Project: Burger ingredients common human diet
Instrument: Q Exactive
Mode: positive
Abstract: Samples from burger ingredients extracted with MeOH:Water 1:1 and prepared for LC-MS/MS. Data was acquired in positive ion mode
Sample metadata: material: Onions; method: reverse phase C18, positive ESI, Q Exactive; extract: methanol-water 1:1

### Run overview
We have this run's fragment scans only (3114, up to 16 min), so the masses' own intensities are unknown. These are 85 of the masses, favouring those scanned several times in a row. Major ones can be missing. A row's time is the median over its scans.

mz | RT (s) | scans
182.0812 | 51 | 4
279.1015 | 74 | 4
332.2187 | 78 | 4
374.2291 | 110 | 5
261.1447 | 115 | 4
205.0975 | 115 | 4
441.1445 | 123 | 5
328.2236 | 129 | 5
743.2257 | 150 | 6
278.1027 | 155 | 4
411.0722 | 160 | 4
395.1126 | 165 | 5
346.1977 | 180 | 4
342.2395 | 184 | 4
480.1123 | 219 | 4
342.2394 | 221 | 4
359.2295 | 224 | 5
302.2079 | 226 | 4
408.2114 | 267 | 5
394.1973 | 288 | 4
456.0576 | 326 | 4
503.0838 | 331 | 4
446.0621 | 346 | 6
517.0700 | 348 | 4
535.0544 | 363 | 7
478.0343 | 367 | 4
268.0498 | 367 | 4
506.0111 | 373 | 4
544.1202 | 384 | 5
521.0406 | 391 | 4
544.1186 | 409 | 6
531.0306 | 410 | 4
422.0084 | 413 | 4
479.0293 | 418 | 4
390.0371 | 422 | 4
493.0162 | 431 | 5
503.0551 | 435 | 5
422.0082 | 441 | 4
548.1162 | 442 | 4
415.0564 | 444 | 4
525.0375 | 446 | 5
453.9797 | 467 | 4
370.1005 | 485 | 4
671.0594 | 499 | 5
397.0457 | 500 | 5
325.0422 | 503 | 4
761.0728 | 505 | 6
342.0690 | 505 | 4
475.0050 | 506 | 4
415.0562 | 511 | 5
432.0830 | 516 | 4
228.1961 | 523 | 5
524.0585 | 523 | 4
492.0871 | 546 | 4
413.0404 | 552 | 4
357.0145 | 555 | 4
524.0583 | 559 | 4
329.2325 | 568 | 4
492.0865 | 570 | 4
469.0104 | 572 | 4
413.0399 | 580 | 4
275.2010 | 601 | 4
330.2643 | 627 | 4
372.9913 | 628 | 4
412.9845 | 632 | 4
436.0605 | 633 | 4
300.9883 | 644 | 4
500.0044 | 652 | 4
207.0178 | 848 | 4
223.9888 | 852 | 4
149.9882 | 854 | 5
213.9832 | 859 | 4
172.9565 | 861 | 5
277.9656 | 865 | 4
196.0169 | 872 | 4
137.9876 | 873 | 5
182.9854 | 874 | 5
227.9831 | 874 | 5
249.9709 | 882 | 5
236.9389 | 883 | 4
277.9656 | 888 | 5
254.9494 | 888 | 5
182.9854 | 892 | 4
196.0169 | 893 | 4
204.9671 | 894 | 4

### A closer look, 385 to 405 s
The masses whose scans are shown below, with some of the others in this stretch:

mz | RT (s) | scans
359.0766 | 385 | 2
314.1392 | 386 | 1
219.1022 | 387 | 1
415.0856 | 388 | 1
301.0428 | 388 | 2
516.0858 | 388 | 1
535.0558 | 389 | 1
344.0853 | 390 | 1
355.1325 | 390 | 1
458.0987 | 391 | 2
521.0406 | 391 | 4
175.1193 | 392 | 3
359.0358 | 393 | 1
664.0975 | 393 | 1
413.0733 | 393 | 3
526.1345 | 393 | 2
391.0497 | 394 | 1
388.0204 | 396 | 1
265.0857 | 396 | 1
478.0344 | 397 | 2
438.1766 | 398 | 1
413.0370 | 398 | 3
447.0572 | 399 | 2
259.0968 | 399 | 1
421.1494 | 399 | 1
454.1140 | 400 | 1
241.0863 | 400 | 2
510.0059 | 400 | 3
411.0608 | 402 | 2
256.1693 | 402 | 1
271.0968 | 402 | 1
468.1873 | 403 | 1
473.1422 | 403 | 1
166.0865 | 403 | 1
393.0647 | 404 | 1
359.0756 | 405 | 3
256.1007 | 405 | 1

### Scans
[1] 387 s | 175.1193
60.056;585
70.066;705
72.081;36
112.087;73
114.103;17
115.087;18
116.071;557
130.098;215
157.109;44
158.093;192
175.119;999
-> Putatively Arginine (C6H14N4O2, [M+H]+): N=C(N)NCCCC(N)C(=O)O. Compound class: Carboxylic acids and derivatives.
Peak formulas, by exact mass:
- 175.119: C6H15N4O2+ (precursor)
- 158.093: C6H12N3O2+ (NH3 lost)
- 157.109: C6H13N4O+ (H2O lost)
- 130.098: C5H12N3O+ (CH3NO lost)
- 116.071: C5H10NO2+ (CH5N3 lost)
- 115.087: C5H11N2O+ (CH4N2O lost)
- 114.103: C5H12N3+ (CH3NO2 lost)
- 112.087: C5H10N3+ (CH5NO2 lost)
- 72.081: C4H10N+
- 70.066: C4H8N+

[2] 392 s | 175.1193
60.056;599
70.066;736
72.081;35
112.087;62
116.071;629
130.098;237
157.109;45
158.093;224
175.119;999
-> Arginine, C6H14N4O2, [M+H]+, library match (level 2). SMILES N=C(N)NCCCC(N)C(=O)O. (Organic acids and derivatives > Carboxylic acids and derivatives).
Peak formulas, by exact mass:
- 175.119: C6H15N4O2+ (precursor)
- 158.093: C6H12N3O2+ (NH3 lost)
- 157.109: C6H13N4O+ (H2O lost)
- 130.098: C5H12N3O+ (CH3NO lost)
- 116.071: C5H10NO2+ (CH5N3 lost)
- 112.087: C5H10N3+ (CH5NO2 lost)
- 72.081: C4H10N+
- 70.066: C4H8N+

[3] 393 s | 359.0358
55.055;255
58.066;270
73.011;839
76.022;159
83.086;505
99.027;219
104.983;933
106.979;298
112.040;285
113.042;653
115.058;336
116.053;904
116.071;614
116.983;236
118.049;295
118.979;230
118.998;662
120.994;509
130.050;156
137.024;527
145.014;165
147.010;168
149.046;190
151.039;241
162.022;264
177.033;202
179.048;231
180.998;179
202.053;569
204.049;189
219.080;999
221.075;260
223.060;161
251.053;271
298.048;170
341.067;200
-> By mass alone: 149.046 C6H5N4O+, 130.050 C5H8NO3+, 116.071 C5H10NO2+, 112.040 C5H6NO2+, 83.086 C6H11+, 58.066 C3H8N+, 55.055 C4H7+.

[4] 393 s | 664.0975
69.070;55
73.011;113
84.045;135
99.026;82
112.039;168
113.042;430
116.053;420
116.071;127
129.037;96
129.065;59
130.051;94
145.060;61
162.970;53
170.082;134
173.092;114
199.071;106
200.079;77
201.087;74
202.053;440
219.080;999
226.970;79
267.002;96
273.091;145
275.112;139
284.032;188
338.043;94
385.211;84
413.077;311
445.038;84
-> By mass alone: 173.092 C7H13N2O3+, 170.082 C8H12NO3+, 116.071 C5H10NO2+, 112.039 C5H6NO2+, 84.045 C4H6NO+, 69.070 C5H9+.

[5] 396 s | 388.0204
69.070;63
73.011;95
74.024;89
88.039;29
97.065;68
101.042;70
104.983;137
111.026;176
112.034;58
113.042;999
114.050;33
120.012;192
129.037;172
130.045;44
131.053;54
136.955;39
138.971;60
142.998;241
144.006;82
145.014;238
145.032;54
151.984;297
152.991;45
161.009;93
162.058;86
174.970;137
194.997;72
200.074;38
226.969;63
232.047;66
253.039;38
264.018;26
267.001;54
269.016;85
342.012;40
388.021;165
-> By mass alone: 97.065 C6H9O+, 74.024 C2H4NO2+, 69.070 C5H9+.

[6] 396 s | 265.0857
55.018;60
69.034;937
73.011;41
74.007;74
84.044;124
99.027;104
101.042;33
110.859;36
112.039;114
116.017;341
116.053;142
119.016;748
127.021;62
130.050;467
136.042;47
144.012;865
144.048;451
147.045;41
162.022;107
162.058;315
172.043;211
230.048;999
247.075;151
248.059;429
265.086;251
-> The ion is C9H17N2O5S+. Class: Carboxylic acids and derivatives.
Peak formulas, by exact mass:
- 265.086: C9H17N2O5S+ (precursor)
- 248.059: C9H14NO5S+ (NH3 lost)
- 247.075: C9H15N2O4S+ (H2O lost)
- 230.048: C9H12NO4S+ (H2O + NH3 lost)
- 172.043: C7H10NO2S+ (C2H7NO3 lost)
- 162.058: C6H12NO2S+
- 162.022: C5H8NO3S+
- 144.048: C6H10NOS+
- 144.012: C5H6NO2S+
- 136.042: C4H10NO2S+
- 130.050: C5H8NO3+
- 127.021: C6H7OS+
- 119.016: C4H7O2S+
- 116.053: C5H10NS+
- 116.017: C4H6NOS+
- 112.039: C5H6NO2+
- 99.027: C5H7S+
- 84.044: C4H6NO+
- 74.007: C2H4NS+
- 73.011: C3H5S+
- 69.034: C4H5O+
- 55.018: C3H3O+

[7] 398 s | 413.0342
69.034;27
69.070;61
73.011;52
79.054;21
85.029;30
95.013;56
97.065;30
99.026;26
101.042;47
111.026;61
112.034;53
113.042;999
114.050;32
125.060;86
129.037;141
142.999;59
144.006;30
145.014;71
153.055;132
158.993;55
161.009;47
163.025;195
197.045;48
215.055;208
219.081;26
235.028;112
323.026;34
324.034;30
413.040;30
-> Formula candidates: C15H18NaO8S2+ 0.09. By mass alone: 153.055 C8H9O3+, 125.060 C7H9O2+, 95.013 C5H3O2+, 69.070 C5H9+.

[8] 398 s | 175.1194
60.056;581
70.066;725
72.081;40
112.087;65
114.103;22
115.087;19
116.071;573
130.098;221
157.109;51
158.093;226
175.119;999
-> Arginine, C6H14N4O2, [M+H]+, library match (level 2). SMILES N=C(N)NCCCC(N)C(=O)O. (Organic acids and derivatives > Carboxylic acids and derivatives).
Peak formulas, by exact mass:
- 175.119: C6H15N4O2+ (precursor)
- 158.093: C6H12N3O2+ (NH3 lost)
- 157.109: C6H13N4O+ (H2O lost)
- 130.098: C5H12N3O+ (CH3NO lost)
- 116.071: C5H10NO2+ (CH5N3 lost)
- 115.087: C5H11N2O+ (CH4N2O lost)
- 114.103: C5H12N3+ (CH3NO2 lost)
- 112.087: C5H10N3+ (CH5NO2 lost)
- 72.081: C4H10N+
- 70.066: C4H8N+

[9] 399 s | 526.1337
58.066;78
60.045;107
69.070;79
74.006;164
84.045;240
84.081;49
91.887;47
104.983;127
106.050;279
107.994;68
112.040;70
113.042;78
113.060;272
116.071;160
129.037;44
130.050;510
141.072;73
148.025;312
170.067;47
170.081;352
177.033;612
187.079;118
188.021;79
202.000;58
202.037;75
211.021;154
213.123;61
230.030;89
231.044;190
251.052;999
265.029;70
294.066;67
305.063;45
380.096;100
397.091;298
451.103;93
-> Neutral losses: C5H7NO3 to 397.091. By mass alone: 170.081 C8H12NO3+, 130.050 C5H8NO3+, 116.071 C5H10NO2+, 113.060 C6H9O2+, 112.040 C5H6NO2+, 106.050 C3H8NO3+, 84.045 C4H6NO+, 69.070 C5H9+, 60.045 C2H6NO+, 58.066 C3H8N+. Commonly read as 84.045 (glutamate or glutamine fragment), though other structures fit.

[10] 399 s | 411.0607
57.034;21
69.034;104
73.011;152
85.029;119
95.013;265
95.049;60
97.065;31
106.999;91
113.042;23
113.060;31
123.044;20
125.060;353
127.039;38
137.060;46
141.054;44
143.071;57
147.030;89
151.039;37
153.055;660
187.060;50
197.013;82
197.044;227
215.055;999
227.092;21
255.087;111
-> Formula candidates: C15H15N4O8S+ 0.58. Top candidate: [M+H]+ of C15H14N4O8S. Assuming C15H15N4O8S+: fragments: 215.055 C9H11O6+, 197.044 C9H9O5+, 197.013 C6H5N4O2S+, 187.060 C8H11O5+, 153.055 C8H9O3+, 143.071 C7H11O3+, 141.054 C7H9O3+, 137.060 C8H9O2+, 125.060 C7H9O2+, 106.999 C2H3O5+, 95.049 C6H7O+, 95.013 C5H3O2+, 85.029 C4H5O2+, 73.011 C3H5S+, 69.034 C4H5O+.

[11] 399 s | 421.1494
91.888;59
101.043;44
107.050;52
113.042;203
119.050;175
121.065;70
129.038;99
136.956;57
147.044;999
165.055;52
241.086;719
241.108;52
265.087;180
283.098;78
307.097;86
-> Likely formula C21H24O9 ([M+H]+, ion C21H25O9+).
Peak formulas, by exact mass:
- 307.097: C19H15O4+
- 241.108: C12H17O5+
- 241.086: C15H13O3+
- 165.055: C9H9O3+
- 147.044: C9H7O2+
- 121.065: C8H9O+
- 119.050: C8H7O+
- 107.050: C7H7O+

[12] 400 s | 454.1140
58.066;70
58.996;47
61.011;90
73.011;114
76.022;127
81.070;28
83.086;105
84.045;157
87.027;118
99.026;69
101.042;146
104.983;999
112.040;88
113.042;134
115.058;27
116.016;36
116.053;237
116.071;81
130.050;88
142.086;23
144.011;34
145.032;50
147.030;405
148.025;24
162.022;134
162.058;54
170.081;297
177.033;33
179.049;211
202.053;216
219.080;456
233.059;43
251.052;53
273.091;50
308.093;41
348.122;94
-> Formula candidates: C24H24NO4S2+ 0.48. By mass alone: 170.081 C8H12NO3+, 130.050 C5H8NO3+, 116.071 C5H10NO2+, 112.040 C5H6NO2+, 84.045 C4H6NO+, 83.086 C6H11+, 58.066 C3H8N+. Commonly read as 84.045 (glutamate or glutamine fragment), though other structures fit.

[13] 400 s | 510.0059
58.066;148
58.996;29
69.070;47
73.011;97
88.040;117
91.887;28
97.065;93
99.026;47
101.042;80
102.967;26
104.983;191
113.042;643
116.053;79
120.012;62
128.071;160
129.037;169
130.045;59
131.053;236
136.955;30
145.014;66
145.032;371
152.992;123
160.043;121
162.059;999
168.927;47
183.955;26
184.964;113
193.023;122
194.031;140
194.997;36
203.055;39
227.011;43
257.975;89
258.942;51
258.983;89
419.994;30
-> By mass alone: 128.071 C6H10NO2+, 97.065 C6H9O+, 88.040 C3H6NO2+, 58.066 C3H8N+.

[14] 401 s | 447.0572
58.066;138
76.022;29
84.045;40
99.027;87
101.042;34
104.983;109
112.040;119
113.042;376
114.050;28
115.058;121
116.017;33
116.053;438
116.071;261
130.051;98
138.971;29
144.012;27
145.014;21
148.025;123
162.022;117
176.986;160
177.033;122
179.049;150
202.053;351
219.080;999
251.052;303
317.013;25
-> By mass alone: 130.051 C5H8NO3+, 116.071 C5H10NO2+, 112.040 C5H6NO2+, 58.066 C3H8N+.

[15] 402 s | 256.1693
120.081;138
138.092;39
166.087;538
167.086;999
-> Ion formula probably C17H22NO+. Class: Benzene and substituted derivatives.
Peak formulas, by exact mass:
- 167.086: C13H11+ (C4H11NO lost)
- 120.081: C8H10N+

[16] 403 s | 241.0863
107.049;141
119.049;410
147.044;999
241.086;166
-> The ion is C15H13O3+.
Peak formulas, by exact mass:
- 241.086: C15H13O3+ (precursor)
- 147.044: C9H7O2+ (C6H6O lost)
- 119.049: C8H7O+
- 107.049: C7H7O+

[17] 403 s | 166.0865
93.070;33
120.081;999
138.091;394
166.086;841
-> The ion is C9H12NO2+. Class: Carboxylic acids and derivatives.
Peak formulas, by exact mass:
- 166.086: C9H12NO2+ (precursor)
- 138.091: C8H12NO+ (CO lost)
- 120.081: C8H10N+ (CH2O2 lost)

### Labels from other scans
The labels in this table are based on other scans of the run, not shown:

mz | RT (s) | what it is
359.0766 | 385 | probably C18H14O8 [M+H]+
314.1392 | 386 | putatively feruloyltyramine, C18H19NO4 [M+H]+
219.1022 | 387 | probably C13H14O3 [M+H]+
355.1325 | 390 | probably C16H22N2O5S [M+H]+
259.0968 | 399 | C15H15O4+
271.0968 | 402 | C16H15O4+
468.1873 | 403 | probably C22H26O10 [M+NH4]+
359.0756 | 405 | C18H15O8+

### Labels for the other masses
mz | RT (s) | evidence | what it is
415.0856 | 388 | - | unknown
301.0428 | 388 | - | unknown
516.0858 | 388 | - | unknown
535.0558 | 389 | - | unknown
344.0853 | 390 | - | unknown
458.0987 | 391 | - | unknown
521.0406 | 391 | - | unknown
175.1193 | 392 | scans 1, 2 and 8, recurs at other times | putatively Arginine, C6H14N4O2 [M+H]+ (perhaps background, or a peak's tail)
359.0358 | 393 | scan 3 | unknown
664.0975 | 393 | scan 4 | unknown
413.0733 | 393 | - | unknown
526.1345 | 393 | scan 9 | unknown
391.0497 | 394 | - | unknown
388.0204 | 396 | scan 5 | unknown
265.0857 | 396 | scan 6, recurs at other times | C9H17N2O5S+ (perhaps background, or a peak's tail)
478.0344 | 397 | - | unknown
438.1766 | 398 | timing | probably [M+NH4]+ of the molecule that gives 421.1494 (C21H24O9)
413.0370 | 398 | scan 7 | unknown
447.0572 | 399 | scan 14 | unknown
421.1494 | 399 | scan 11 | probably C21H24O9 [M+H]+
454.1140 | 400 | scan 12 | unknown
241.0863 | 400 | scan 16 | C15H13O3+
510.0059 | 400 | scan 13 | unknown
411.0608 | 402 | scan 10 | unknown
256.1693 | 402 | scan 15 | tentatively C17H22NO+
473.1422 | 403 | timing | probably [M+Na]+ of the molecule that gives 468.1873 (C22H26O10)
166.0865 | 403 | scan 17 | C9H12NO2+
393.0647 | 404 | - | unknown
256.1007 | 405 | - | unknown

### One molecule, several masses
- At 399 s, 2 masses probably come from one molecule, C21H24O9: 421.1494 [M+H]+ and 438.1766 [M+NH4]+.
- At 403 s, 2 masses probably come from one molecule, C22H26O10: 468.1873 [M+NH4]+ and 473.1422 [M+Na]+.